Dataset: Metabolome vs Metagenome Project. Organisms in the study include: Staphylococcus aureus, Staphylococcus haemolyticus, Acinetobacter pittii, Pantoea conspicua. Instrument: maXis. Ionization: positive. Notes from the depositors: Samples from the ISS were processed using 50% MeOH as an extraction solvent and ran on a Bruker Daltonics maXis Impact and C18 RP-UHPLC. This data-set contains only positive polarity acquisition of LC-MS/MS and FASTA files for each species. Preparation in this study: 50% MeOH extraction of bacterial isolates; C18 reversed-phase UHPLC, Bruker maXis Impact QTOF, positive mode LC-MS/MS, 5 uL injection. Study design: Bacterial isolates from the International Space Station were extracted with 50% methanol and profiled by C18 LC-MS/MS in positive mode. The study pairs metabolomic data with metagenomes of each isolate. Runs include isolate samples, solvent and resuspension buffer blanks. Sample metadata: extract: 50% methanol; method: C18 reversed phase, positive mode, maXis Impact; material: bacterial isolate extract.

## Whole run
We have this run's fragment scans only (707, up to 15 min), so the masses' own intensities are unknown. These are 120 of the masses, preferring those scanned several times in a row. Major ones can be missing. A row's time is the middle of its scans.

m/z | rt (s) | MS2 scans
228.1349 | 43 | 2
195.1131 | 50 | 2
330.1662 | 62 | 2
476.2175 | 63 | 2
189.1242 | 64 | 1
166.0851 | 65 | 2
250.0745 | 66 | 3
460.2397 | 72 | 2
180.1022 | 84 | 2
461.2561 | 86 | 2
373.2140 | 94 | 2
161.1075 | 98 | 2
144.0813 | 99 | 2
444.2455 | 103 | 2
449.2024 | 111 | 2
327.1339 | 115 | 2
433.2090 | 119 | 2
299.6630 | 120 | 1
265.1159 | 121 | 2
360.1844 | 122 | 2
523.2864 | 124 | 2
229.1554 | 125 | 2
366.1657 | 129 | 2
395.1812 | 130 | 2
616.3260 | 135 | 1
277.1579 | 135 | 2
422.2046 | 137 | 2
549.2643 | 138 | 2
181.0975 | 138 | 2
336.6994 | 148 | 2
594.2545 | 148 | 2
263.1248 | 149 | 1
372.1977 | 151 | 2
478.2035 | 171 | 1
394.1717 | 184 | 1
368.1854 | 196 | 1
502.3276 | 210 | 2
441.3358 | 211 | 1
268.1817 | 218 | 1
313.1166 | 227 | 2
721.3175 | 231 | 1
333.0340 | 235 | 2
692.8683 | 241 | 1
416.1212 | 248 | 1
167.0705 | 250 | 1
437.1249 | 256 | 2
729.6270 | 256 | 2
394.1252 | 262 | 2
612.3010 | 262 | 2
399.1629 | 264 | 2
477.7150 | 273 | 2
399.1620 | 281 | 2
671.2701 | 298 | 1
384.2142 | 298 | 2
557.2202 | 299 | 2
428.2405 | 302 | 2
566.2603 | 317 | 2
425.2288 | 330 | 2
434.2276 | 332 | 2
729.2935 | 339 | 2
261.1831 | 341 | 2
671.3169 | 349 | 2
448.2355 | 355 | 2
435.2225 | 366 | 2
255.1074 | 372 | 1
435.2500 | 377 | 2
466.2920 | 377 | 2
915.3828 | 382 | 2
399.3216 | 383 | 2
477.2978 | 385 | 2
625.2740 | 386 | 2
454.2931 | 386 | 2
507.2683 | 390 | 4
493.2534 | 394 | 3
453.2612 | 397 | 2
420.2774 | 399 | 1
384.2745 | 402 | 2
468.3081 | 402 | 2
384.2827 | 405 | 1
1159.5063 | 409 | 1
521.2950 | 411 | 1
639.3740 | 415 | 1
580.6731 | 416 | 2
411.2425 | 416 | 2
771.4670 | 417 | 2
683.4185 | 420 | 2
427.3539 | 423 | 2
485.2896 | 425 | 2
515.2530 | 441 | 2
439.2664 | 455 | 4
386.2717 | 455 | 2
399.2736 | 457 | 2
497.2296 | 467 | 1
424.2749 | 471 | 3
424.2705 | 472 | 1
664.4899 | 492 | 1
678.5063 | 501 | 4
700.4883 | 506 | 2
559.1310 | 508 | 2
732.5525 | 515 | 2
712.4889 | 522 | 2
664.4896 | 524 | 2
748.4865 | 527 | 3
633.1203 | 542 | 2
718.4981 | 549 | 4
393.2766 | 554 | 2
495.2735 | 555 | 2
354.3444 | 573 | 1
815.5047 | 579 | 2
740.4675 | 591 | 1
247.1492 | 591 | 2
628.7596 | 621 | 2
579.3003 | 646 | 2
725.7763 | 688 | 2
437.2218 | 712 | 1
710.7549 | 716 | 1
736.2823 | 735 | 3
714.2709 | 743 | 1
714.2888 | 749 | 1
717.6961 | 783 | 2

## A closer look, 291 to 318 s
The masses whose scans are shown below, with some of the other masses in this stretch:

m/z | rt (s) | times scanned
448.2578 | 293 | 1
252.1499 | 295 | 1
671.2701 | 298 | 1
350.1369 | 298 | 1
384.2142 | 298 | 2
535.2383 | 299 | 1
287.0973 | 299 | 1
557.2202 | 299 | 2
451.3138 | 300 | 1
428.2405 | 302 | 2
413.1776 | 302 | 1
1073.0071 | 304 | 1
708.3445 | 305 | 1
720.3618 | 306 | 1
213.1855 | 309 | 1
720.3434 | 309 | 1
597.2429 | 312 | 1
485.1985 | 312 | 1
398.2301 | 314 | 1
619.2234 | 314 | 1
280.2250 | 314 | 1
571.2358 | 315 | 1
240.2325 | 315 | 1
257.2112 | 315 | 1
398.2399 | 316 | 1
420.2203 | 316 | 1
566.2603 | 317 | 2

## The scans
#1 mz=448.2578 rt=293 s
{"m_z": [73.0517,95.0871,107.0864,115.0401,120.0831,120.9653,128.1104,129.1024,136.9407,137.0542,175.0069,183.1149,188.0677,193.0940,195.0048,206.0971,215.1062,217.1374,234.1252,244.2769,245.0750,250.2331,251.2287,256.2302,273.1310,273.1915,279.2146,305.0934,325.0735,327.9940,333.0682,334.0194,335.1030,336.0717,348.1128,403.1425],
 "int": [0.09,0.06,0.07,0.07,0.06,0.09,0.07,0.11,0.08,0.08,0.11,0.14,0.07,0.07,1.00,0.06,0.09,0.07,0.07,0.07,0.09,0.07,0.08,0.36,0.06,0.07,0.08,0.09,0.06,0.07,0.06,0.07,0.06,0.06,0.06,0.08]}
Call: By mass alone: 129.1024 C6H13N2O+. Formula: undetermined. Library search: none.

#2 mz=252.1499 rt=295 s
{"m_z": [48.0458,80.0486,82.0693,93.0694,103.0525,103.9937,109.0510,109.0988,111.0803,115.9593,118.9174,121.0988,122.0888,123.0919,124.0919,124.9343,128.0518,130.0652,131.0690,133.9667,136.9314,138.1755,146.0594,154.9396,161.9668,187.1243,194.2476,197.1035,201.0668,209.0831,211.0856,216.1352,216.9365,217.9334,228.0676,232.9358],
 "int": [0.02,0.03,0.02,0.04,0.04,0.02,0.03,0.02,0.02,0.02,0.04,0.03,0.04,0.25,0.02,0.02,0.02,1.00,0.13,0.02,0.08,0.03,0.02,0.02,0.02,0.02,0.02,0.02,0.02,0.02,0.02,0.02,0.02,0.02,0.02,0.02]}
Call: Likely formula C16H17N3 ([M+H]+, ion C16H18N3+). (p = 0.95).
Assigned peaks:
- 93.0694 C7H9+
- 123.0919 C7H11N2+
- 130.0652 C9H8N+

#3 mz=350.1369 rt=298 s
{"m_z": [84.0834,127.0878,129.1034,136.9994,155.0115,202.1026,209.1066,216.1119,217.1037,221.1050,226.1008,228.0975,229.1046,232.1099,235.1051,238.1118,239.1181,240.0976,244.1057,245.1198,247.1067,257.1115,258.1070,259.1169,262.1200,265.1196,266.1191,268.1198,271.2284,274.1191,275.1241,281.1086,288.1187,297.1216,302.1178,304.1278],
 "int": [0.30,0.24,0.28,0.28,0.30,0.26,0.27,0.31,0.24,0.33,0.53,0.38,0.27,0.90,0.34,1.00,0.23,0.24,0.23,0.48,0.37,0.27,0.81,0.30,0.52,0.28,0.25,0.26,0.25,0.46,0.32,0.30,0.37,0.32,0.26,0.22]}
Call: Candidate ion formulas, none certain: C13H24N3O6S+, score 0.08. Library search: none.

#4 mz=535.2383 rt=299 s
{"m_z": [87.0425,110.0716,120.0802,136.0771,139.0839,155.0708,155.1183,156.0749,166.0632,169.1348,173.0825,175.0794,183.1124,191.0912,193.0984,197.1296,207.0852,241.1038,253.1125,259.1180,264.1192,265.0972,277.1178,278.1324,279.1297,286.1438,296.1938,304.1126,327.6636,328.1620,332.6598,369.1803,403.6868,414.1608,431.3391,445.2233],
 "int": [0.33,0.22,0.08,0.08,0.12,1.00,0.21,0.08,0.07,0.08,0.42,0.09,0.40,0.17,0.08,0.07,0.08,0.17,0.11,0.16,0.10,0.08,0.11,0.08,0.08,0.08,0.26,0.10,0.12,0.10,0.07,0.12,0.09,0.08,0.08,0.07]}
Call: The ion is C24H39O13+. This ion alone may not settle the call.

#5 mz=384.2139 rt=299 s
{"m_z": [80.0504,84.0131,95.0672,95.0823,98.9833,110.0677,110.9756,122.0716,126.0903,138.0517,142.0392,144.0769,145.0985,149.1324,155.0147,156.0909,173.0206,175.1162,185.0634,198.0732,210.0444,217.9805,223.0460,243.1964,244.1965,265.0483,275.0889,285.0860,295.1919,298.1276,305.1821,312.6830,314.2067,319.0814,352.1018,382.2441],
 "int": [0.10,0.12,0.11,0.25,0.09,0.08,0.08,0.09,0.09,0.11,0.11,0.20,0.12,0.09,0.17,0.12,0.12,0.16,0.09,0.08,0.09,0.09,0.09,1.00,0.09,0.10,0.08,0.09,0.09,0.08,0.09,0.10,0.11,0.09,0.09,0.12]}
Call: lysophosphatidylethanolamine; LPE 11:0; C16H34NO7P; [M+H]+.
Assigned peaks:
- 80.0504 C5H6N+
- 98.9833 H4O4P+
- 126.0903 C7H12NO+
- 149.1324 C11H17+
- 173.0206 C3H10O6P+
- 243.1964 C14H27O3+

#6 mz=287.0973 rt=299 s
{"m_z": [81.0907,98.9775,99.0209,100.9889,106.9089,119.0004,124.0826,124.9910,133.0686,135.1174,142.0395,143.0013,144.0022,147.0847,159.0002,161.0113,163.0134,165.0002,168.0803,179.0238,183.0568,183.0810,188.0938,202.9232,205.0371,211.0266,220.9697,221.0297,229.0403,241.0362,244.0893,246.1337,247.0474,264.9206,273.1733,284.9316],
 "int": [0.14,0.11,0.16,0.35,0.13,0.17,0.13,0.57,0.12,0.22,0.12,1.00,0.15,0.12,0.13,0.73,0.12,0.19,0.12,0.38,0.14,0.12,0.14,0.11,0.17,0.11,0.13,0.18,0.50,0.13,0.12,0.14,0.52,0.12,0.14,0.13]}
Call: By mass alone: 135.1174 C10H15+. Formula: undetermined. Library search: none.

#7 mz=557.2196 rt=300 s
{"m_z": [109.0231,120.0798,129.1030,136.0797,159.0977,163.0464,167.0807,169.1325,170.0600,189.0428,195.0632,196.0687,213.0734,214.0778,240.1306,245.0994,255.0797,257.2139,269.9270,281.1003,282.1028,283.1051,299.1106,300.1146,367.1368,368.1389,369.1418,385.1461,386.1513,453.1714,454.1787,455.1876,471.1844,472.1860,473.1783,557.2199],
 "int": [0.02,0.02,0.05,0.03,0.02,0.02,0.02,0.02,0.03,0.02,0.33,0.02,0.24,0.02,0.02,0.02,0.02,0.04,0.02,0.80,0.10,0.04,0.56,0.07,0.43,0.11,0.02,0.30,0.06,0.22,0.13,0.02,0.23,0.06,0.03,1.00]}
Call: [M+Na]+ of C24H38O13, probably CC(O)CC(=O)OC(C)CC(=O)OC(C)CC(=O)OC(C)CC(=O)OC(C)CC(=O)OC(C)CC(=O)O. (p = 0.77).
Candidates for C24H38O13 [M+Na]+, with the chance of each:
- CC(O)CC(=O)OC(C)CC(=O)OC(C)CC(=O)OC(C)CC(=O)OC(C)CC(=O)OC(C)CC(=O)O, p=77%
- other, p=23%
Assigned peaks:
- 195.0632 C8H12NaO4+
- 213.0734 C8H14NaO5+
- 385.1461 C16H26NaO9+
- 453.1714 C20H30NaO10+
- 454.1787 C20H31NaO10+•
- 557.2199 C24H38NaO13+ (precursor)

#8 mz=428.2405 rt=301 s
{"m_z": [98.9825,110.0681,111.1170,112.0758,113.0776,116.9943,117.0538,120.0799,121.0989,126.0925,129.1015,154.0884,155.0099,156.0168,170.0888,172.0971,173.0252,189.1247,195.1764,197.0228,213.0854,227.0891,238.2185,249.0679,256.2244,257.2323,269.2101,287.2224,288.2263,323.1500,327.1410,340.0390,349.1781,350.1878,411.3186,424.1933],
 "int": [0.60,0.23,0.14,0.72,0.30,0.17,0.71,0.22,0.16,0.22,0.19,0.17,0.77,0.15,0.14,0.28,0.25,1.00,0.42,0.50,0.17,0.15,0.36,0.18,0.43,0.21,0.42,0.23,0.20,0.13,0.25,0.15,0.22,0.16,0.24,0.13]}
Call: Neutral losses: C2H8NO4P to 287.2224. By mass alone: 172.0971 C8H14NO3+, 120.0799 C8H10N+, 117.0538 C5H9O3+, 112.0758 C6H10NO+, 111.1170 C8H15+. Possible markers: 120.0799 (phenylalanine immonium). Formula: undetermined. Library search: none.

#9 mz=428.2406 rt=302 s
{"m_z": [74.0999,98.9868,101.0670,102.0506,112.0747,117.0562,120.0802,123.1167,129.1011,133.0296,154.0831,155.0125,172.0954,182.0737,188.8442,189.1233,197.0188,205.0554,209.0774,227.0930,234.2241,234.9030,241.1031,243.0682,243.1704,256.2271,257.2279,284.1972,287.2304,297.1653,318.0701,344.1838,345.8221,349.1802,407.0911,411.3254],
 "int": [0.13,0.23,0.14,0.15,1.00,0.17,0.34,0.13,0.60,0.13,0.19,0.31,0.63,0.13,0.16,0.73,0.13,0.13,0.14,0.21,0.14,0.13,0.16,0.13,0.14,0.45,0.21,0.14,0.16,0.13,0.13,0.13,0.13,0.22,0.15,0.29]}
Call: By mass alone: 123.1167 C9H15+, 120.0802 C8H10N+. Possible markers: 120.0802 (phenylalanine immonium). Formula: undetermined. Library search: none.

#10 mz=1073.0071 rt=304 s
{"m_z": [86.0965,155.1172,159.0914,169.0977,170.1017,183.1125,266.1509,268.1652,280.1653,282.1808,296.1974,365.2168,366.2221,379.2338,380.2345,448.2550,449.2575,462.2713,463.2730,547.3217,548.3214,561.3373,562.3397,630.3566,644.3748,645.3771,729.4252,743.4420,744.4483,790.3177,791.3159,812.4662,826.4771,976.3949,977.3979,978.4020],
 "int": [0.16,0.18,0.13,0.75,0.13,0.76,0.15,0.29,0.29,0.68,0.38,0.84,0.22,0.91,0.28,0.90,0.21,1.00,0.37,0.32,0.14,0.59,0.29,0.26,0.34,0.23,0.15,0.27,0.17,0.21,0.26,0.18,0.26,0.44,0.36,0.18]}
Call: By mass alone: 159.0914 C10H11N2+, 86.0965 C5H12N+. Possible markers: 86.0965 (leucine or isoleucine immonium). Formula: undetermined. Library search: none.

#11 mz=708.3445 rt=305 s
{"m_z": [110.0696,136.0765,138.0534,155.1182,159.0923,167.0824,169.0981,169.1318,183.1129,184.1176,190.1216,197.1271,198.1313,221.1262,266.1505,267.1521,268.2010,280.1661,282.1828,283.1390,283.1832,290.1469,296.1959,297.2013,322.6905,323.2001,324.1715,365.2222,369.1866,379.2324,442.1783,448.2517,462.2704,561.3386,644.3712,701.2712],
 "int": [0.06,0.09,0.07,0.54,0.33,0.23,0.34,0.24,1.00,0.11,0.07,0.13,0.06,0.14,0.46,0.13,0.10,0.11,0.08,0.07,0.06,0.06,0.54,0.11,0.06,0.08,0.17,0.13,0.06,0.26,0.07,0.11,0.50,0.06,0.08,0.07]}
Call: By mass alone: 155.1182 C8H15N2O+, 136.0765 C8H10NO+. Formula: undetermined. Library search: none.

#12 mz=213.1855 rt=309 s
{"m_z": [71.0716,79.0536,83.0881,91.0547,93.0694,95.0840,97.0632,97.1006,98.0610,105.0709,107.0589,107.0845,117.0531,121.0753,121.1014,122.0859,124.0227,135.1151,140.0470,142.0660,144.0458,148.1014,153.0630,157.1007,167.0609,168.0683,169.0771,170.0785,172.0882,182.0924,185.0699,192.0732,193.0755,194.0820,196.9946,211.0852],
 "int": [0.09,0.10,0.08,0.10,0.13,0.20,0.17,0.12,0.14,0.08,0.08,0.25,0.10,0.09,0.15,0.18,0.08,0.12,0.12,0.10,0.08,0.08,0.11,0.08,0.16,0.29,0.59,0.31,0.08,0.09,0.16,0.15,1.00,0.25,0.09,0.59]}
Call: Likely formula C13H24O2 ([M+H]+, ion C13H25O2+). Some main peaks are unassigned, so the spectrum may be mixed.

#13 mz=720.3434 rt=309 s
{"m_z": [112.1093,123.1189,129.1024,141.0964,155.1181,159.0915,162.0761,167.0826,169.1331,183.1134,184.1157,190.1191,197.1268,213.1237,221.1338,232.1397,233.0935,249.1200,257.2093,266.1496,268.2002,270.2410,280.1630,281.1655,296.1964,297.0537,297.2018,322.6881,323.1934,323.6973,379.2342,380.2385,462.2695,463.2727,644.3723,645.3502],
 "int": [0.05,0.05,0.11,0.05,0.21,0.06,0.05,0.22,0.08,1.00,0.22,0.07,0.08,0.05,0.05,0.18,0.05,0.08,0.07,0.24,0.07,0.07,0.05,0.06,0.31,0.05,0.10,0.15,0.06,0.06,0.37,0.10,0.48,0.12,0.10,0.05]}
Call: By mass alone: 159.0915 C10H11N2+, 155.1181 C8H15N2O+, 129.1024 C6H13N2O+. Formula: undetermined. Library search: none.

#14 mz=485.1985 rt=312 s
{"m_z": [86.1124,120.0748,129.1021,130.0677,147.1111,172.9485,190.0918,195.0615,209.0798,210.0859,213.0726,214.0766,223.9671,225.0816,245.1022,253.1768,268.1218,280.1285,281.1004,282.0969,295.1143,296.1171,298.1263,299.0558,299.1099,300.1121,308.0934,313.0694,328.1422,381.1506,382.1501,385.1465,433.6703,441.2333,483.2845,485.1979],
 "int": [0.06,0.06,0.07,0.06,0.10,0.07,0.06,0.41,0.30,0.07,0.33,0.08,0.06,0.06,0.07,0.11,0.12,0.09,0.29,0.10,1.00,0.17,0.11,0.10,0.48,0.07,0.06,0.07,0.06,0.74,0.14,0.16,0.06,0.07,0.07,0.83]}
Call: Likely formula C21H34O11 ([M+Na]+, ion C21H34NaO11+). (p = 0.93).
Candidates for C21H34O11 [M+Na]+, with the chance of each:
- COC(=O)CC(C)OC(=O)CC(C)OC(=O)CC(C)OC(=O)CC(C)OC(=O)CC(C)O (in silico), p=23%
- other, p=77%
Assigned peaks:
- 195.0615 C8H12NaO4+
- 209.0798 C11H13O4+
- 213.0726 C8H14NaO5+
- 245.1022 C11H17O6+
- 253.1768 C13H26NaO3+
- 295.1143 C13H20NaO6+
- 299.1099 C12H20NaO7+
- 381.1506 C17H26NaO8+
- 485.1979 C21H34NaO11+ (precursor)

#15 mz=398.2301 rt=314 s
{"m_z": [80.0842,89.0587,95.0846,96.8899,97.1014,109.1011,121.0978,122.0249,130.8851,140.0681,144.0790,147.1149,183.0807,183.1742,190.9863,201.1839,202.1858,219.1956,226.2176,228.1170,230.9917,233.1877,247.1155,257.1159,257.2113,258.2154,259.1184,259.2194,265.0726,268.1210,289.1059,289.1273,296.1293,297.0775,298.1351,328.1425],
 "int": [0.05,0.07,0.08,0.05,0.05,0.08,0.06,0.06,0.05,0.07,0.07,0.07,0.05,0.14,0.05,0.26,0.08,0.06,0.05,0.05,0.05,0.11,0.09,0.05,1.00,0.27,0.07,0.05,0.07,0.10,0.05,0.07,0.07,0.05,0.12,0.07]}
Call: Fragments are those of a lysophosphatidylethanolamine. Mass fits LPE 12:0, C17H36NO7P, as [M+H]+.
Assigned peaks:
- 89.0587 C4H9O2+
- 95.0846 C7H11+
- 97.1014 C7H13+
- 109.1011 C8H13+
- 183.0807 C13H11O+
- 183.1742 C12H23O+
- 201.1839 C12H25O2+
- 219.1956 C12H27O3+
- 226.2176 C14H28NO+
- 257.1159 C9H22O6P+
- 257.2113 C15H29O3+

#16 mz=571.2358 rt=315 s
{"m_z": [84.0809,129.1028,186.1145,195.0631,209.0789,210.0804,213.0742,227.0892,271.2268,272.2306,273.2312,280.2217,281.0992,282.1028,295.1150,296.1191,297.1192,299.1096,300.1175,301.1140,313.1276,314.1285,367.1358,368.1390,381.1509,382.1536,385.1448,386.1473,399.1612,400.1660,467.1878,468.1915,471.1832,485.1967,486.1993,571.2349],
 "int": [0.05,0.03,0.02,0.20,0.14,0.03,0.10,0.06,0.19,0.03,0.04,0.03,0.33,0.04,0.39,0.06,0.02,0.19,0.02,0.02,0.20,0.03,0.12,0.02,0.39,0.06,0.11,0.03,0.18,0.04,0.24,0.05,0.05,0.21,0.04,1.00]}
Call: By mass alone: 129.1028 C6H13N2O+, 84.0809 C5H10N+. Formula: undetermined. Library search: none.

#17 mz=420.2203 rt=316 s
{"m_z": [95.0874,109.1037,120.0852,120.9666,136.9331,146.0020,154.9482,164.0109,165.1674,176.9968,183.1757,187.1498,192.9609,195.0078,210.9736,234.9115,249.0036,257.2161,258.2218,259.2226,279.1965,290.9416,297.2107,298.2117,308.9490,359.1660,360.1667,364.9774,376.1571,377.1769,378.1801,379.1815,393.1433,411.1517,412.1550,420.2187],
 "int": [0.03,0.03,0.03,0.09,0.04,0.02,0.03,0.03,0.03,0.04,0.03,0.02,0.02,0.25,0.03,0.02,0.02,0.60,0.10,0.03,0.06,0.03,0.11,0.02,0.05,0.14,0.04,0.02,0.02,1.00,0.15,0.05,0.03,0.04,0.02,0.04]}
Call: Candidate ion formulas, none certain: C23H34NO4S+, score 0.41. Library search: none.

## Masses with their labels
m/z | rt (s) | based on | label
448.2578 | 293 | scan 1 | not assigned
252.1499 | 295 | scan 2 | probably C16H17N3 [M+H]+
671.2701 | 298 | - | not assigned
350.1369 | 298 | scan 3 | not assigned
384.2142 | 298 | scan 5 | LPE 11:0, C16H34NO7P [M+H]+
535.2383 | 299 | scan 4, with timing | probably [M+H]+ of the molecule that gives 557.2202 (C24H38O13), usually a lab contaminant
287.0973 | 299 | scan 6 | not assigned
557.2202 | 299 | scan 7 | likely CC(O)CC(=O)OC(C)CC(=O)OC(C)CC(=O)OC(C)CC(=O)OC(C)CC(=O)OC(C)CC(=O)O, C24H38O13 [M+Na]+, usually a lab contaminant
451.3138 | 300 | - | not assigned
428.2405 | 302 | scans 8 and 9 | not assigned
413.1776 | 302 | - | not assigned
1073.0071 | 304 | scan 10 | not assigned
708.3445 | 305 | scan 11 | not assigned
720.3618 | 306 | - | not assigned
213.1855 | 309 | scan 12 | probably C13H24O2 [M+H]+ (the spectrum may be mixed)
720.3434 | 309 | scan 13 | not assigned
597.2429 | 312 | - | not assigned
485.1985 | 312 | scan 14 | probably C21H34O11 [M+Na]+
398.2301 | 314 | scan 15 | LPE 12:0, C17H36NO7P [M+H]+
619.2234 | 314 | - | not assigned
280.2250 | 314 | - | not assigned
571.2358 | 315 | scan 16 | not assigned
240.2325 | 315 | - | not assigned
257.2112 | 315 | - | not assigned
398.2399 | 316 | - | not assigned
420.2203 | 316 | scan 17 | not assigned
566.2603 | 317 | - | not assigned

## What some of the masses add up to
- At 299 s, 2 masses probably come from one molecule, likely CC(O)CC(=O)OC(C)CC(=O)OC(C)CC(=O)OC(C)CC(=O)OC(C)CC(=O)OC(C)CC(=O)O (C24H38O13), usually a lab contaminant: 557.2202 [M+Na]+ and 535.2383 [M+H]+.